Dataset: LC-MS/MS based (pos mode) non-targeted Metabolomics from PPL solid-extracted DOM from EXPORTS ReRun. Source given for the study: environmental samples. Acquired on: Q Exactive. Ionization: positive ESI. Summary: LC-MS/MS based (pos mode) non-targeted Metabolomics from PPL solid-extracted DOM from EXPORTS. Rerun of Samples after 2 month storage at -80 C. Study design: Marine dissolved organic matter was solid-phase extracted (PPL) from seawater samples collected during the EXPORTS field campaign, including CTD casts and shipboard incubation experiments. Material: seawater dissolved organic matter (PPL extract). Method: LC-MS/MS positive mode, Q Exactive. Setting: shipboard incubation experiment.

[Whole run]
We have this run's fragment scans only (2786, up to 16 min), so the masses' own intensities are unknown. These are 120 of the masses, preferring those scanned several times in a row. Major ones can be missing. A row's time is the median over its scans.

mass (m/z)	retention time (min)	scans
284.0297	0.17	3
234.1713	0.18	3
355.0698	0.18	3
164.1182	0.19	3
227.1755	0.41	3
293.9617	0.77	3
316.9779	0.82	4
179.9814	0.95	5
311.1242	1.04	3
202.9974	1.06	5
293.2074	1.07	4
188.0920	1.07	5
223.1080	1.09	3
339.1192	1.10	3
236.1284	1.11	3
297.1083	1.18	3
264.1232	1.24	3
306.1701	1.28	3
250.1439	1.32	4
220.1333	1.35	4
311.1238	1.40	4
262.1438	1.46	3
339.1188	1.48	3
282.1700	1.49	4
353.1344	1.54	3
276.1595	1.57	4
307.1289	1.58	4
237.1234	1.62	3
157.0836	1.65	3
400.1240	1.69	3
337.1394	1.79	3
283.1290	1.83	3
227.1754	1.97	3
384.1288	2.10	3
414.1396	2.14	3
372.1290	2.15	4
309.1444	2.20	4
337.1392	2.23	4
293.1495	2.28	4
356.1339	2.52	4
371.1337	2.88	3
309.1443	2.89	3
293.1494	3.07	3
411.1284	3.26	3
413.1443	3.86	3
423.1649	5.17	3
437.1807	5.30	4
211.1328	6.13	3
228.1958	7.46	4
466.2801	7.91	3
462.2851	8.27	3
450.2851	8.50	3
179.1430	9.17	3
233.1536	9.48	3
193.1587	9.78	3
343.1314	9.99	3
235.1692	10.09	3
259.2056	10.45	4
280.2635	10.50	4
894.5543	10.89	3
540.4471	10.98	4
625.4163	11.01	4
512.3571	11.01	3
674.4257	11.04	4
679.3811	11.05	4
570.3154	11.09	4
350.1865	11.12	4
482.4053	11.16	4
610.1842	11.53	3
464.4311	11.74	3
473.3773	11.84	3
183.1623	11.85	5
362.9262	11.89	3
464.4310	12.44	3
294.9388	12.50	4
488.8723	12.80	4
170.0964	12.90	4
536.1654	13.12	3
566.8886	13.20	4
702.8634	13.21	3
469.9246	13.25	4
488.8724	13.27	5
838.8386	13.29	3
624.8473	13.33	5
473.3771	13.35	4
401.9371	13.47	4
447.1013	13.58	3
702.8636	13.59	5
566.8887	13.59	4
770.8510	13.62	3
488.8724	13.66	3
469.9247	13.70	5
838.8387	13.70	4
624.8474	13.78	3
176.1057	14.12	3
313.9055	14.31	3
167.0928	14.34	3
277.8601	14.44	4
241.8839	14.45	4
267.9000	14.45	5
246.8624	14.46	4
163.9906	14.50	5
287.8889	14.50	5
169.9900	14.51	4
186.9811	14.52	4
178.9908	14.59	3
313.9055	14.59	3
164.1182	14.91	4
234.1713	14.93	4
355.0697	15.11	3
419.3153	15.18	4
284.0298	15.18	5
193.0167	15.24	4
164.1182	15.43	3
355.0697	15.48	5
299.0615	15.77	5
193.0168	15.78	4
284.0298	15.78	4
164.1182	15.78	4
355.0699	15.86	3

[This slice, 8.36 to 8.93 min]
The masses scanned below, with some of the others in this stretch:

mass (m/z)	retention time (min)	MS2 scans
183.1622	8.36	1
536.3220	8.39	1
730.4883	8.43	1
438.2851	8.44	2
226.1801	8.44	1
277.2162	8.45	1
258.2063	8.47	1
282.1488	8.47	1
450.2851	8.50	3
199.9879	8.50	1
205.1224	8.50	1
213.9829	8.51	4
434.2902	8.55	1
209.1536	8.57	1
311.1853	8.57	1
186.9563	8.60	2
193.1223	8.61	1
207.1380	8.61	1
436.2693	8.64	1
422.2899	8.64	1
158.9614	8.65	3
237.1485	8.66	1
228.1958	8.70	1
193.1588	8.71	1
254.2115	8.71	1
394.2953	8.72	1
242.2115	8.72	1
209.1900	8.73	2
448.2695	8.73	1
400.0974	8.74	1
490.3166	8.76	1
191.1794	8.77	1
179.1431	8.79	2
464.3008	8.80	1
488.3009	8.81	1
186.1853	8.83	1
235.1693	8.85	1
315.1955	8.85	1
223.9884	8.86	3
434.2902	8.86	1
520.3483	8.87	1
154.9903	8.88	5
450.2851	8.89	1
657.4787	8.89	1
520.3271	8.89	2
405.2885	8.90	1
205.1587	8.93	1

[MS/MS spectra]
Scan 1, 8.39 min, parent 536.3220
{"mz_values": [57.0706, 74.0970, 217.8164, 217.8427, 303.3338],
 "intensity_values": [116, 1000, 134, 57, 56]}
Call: By mass alone: 74.0970 C4H12N+. Candidate ion formulas, none certain: C29H46NO8+ 0.30.

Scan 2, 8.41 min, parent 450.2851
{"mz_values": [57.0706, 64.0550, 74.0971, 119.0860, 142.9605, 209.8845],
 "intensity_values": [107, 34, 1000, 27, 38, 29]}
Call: By mass alone: 74.0971 C4H12N+. Candidate ion formulas, none certain: C25H40NO6+ 0.46.

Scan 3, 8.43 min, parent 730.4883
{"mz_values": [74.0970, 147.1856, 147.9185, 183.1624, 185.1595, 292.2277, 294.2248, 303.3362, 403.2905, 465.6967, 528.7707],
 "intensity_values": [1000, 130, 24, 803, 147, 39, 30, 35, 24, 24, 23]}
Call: By mass alone: 74.0970 C4H12N+. Candidate ion formulas, none certain: C42H68NO9+ 0.37.

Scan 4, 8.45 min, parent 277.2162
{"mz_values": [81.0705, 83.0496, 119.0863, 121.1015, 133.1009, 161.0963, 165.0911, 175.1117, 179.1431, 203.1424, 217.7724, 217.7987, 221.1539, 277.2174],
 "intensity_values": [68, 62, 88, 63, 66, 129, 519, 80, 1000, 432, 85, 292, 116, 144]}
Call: The ion is C18H29O2+.
Annotated peaks: 277.2174 = precursor | 221.1539 = C14H21O2+ | 179.1431 = C12H19O+ | 175.1117 = C12H15O+ | 165.0911 = C10H13O2+ | 161.0963 = C11H13O+ | 133.1009 = C10H13+ | 121.1015 = C9H13+ | 119.0863 = C9H11+ | 83.0496 = C5H7O+ | 81.0705 = C6H9+

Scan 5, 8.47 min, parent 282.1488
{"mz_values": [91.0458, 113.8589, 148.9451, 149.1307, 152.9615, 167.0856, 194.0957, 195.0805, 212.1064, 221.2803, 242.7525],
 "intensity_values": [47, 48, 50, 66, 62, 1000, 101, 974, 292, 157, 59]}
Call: Candidate ion formulas, none certain: C18H20NO2+ 0.89. Top candidate: [M+H]+ of C18H19NO2. Assuming C18H20NO2+: peaks explained: 195.0805 C14H11O+, 167.0856 C13H11+.

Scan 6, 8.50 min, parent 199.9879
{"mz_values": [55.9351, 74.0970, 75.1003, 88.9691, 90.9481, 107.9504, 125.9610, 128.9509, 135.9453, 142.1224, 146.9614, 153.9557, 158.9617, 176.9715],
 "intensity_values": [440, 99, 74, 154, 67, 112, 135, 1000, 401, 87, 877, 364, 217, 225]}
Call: Likely inorganic or metal-containing ion.

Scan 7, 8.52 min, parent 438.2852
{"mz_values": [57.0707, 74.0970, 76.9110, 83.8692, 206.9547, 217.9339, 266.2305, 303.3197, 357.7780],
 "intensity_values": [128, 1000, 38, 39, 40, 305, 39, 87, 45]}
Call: Tentative composition C24H40NO6+. This scan alone may not settle the call.
Annotated peaks: 74.0970 = C4H12N+ | 57.0707 = C4H9+

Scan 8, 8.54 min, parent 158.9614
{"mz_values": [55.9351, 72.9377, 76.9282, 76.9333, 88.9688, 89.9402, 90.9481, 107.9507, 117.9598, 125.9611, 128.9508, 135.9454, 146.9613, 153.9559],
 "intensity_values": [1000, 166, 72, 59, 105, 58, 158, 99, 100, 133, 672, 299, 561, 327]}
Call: Likely salt cluster ion.

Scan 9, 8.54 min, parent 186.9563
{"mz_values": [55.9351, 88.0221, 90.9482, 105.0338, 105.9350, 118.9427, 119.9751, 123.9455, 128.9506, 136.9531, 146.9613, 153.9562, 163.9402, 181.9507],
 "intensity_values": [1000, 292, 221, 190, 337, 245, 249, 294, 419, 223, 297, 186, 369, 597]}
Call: Likely inorganic or metal-containing ion.

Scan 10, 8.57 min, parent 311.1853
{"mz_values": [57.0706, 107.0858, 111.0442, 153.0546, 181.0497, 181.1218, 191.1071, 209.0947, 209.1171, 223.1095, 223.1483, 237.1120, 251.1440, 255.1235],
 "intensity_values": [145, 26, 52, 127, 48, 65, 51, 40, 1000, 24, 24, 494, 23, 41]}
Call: C17H27O5+; most likely C17H26O5 as [M+H]+. No structure assigned. This scan alone may not settle the call.
Annotated peaks: 255.1235 = C13H19O5+ | 237.1120 = C13H17O4+ | 209.1171 = C12H17O3+ | 191.1071 = C12H15O2+ | 181.0497 = C9H9O4+ | 153.0546 = C8H9O3+ | 111.0442 = C6H7O2+ | 57.0706 = C4H9+

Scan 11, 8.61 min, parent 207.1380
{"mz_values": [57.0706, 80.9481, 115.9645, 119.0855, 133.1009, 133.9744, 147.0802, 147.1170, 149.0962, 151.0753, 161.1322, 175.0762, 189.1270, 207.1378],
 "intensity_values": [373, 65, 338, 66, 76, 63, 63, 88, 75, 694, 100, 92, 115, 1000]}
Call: C13H19O2+; most likely C13H18O2 as [M+H]+. No structure assigned.
Annotated peaks: 207.1378 = precursor | 189.1270 = C13H17O+ | 161.1322 = C12H17+ | 151.0753 = C9H11O2+ | 149.0962 = C10H13O+ | 147.1170 = C11H15+ | 147.0802 = C10H11O+ | 133.1009 = C10H13+ | 119.0855 = C9H11+ | 57.0706 = C4H9+

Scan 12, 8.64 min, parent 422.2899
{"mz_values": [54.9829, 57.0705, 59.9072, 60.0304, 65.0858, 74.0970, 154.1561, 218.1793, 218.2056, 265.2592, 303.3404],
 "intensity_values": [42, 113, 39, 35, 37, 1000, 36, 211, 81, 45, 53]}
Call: Tentative composition C24H40NO5+. This scan alone may not settle the call.
Annotated peaks: 74.0970 = C4H12N+ | 57.0705 = C4H9+

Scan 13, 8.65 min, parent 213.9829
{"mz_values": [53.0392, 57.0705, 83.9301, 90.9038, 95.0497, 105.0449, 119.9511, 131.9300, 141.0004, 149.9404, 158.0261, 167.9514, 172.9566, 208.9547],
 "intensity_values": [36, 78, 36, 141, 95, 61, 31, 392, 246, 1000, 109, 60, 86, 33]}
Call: Likely inorganic or metal-containing ion. This scan alone may not settle the call.

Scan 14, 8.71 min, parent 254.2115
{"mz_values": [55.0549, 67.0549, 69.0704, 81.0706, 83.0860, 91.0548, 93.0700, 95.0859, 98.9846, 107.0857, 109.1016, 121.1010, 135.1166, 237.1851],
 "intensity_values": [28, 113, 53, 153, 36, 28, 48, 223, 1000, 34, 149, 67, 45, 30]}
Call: The ion is C15H28NO2+. Much of the strong signal is not assigned to this ion.

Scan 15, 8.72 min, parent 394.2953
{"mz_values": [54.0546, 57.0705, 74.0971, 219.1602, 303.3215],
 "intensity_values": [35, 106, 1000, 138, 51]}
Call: The ion is C23H40NO4+.
Annotated peaks: 219.1602 = C11H23O4+ | 74.0971 = C4H12N+ | 57.0705 = C4H9+

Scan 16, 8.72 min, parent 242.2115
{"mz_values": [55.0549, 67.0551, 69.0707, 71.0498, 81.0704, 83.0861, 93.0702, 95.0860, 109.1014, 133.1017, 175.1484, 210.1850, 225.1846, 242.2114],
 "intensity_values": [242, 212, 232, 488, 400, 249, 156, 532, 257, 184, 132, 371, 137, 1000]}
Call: [M+H]+ of C14H27NO2; a weak lead is methyl (Z)-13-aminotridec-8-enoate, COC(=O)CCCCCCC=CCCCCN or something close to it.
Annotated peaks: 242.2114 = precursor | 225.1846 = C14H25O2+ | 210.1850 = C13H24NO+ | 175.1484 = C13H19+ | 133.1017 = C10H13+ | 109.1014 = C8H13+ | 95.0860 = C7H11+ | 93.0702 = C7H9+ | 83.0861 = C6H11+ | 81.0704 = C6H9+ | 71.0498 = C4H7O+ | 69.0707 = C5H9+ | 67.0551 = C5H7+ | 55.0549 = C4H7+

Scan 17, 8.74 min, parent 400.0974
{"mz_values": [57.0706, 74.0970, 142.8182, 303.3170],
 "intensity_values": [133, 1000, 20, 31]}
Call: By mass alone: 74.0970 C4H12N+. Candidate ion formulas, none certain: C17H23NO6PS+ 0.08.

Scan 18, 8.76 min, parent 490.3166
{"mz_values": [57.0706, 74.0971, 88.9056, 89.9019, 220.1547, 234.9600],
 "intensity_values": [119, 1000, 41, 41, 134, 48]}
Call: Tentative composition C28H44NO6+.
Annotated peaks: 220.1547 = C10H22NO4+ | 74.0971 = C4H12N+ | 57.0706 = C4H9+

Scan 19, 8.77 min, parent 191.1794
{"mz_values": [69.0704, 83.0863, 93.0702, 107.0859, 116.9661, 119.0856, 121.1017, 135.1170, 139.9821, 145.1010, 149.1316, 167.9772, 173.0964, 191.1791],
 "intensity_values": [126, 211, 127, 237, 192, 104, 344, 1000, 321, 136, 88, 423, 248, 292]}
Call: The ion is C14H23+.
Annotated peaks: 191.1791 = precursor | 135.1170 = C10H15+ | 121.1017 = C9H13+ | 119.0856 = C9H11+ | 107.0859 = C8H11+ | 93.0702 = C7H9+ | 83.0863 = C6H11+ | 69.0704 = C5H9+

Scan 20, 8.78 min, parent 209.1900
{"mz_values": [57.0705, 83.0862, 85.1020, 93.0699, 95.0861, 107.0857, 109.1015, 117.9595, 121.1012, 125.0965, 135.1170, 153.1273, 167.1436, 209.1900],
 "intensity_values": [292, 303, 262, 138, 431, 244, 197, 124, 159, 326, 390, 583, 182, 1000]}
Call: The ion is C14H25O+.
Annotated peaks: 209.1900 = precursor | 167.1436 = C11H19O+ | 153.1273 = C10H17O+ | 135.1170 = C10H15+ | 125.0965 = C8H13O+ | 121.1012 = C9H13+ | 109.1015 = C8H13+ | 107.0857 = C8H11+ | 95.0861 = C7H11+ | 93.0699 = C7H9+ | 85.1020 = C6H13+ | 83.0862 = C6H11+ | 57.0705 = C4H9+

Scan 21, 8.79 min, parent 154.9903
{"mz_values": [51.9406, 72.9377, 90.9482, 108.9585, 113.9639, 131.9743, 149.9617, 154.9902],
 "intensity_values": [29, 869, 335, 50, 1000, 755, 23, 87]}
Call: Likely inorganic or metal-containing ion.

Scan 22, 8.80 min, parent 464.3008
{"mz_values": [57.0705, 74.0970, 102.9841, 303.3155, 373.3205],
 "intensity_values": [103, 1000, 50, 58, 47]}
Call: Tentative composition C26H42NO6+. This scan alone may not settle the call.
Annotated peaks: 57.0705 = C4H9+

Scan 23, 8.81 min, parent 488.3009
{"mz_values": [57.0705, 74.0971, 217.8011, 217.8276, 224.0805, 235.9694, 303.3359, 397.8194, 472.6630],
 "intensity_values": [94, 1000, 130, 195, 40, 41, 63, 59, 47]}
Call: Tentative composition C28H42NO6+. This scan alone may not settle the call.
Annotated peaks: 74.0971 = C4H12N+ | 57.0705 = C4H9+

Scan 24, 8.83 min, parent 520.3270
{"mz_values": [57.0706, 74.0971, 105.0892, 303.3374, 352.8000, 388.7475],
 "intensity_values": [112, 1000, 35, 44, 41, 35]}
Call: By mass alone: 74.0971 C4H12N+. Candidate ion formulas, none certain: C29H46NO7+ 0.32.

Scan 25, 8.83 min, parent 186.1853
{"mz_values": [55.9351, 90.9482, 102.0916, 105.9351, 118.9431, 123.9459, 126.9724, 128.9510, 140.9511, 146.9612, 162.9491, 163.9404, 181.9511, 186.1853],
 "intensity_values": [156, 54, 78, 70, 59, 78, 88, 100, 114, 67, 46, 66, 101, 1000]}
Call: The ion is C11H24NO+.

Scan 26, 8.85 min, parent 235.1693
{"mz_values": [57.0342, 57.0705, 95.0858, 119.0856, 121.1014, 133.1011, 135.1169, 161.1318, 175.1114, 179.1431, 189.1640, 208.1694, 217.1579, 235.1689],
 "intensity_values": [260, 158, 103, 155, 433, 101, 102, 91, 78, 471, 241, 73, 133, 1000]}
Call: C15H23O2+; most likely C15H22O2 as [M+H]+. No structure assigned.
Annotated peaks: 235.1689 = precursor | 189.1640 = C14H21+ | 179.1431 = C12H19O+ | 175.1114 = C12H15O+ | 135.1169 = C10H15+ | 133.1011 = C10H13+ | 121.1014 = C9H13+ | 119.0856 = C9H11+ | 95.0858 = C7H11+ | 57.0705 = C4H9+ | 57.0342 = C3H5O+

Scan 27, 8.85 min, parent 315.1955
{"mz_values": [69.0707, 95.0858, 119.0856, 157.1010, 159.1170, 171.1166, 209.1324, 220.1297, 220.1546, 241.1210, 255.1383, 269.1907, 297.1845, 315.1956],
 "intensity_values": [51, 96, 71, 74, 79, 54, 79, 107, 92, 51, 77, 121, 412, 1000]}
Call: The ion is C20H27O3+.

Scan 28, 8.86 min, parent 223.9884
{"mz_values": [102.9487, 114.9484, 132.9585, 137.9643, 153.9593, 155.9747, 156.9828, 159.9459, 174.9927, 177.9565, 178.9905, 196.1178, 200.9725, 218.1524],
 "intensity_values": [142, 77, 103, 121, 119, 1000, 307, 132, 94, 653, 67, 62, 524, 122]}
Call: Likely inorganic or metal-containing ion.

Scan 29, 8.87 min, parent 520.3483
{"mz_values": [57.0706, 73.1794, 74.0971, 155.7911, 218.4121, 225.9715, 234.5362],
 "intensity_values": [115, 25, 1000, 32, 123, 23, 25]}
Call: Tentative composition C26H50NO9+. This scan alone may not settle the call.
Annotated peaks: 57.0706 = C4H9+

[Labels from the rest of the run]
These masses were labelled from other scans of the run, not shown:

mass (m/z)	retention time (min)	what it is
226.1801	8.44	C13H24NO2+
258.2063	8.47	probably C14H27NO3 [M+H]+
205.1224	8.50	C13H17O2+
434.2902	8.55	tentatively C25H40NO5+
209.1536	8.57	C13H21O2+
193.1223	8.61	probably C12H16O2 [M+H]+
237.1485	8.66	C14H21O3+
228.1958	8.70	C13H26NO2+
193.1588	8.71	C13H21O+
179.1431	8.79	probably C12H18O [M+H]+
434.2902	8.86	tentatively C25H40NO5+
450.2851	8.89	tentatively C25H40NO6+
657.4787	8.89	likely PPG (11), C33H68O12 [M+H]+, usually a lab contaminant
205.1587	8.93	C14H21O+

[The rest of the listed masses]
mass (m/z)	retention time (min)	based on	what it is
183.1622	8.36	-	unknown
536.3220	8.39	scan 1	unknown
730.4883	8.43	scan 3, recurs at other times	unknown (perhaps background, or a peak's tail)
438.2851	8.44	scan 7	tentatively C24H40NO6+
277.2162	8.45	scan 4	C18H29O2+
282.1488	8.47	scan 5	unknown
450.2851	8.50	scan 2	unknown
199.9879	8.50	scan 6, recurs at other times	probably an inorganic or metal-containing ion (perhaps background, or a peak's tail)
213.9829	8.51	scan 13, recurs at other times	probably an inorganic or metal-containing ion (perhaps background, or a peak's tail)
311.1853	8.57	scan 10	probably C17H26O5 [M+H]+
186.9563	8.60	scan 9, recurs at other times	probably an inorganic or metal-containing ion (perhaps background, or a peak's tail)
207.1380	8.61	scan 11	probably C13H18O2 [M+H]+
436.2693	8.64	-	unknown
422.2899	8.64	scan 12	tentatively C24H40NO5+
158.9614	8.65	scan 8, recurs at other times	probably a salt cluster ion (perhaps background, or a peak's tail)
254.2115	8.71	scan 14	probably C15H28NO2+ (the spectrum may be mixed)
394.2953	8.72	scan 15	C23H40NO4+
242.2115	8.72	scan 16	tentatively methyl (Z)-13-aminotridec-8-enoate or an isomer, C14H27NO2 [M+H]+
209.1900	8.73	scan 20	C14H25O+
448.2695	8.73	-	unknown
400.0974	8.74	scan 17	unknown
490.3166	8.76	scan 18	tentatively C28H44NO6+
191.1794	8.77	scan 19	C14H23+
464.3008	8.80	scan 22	tentatively C26H42NO6+
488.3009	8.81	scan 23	tentatively C28H42NO6+
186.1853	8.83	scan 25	probably C11H24NO+
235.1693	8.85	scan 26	probably C15H22O2 [M+H]+
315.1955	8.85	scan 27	probably C20H27O3+
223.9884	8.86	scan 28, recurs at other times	probably an inorganic or metal-containing ion (perhaps background, or a peak's tail)
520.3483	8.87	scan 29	tentatively C26H50NO9+
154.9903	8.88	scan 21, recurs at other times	probably an inorganic or metal-containing ion (perhaps background, or a peak's tail)
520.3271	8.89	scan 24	unknown
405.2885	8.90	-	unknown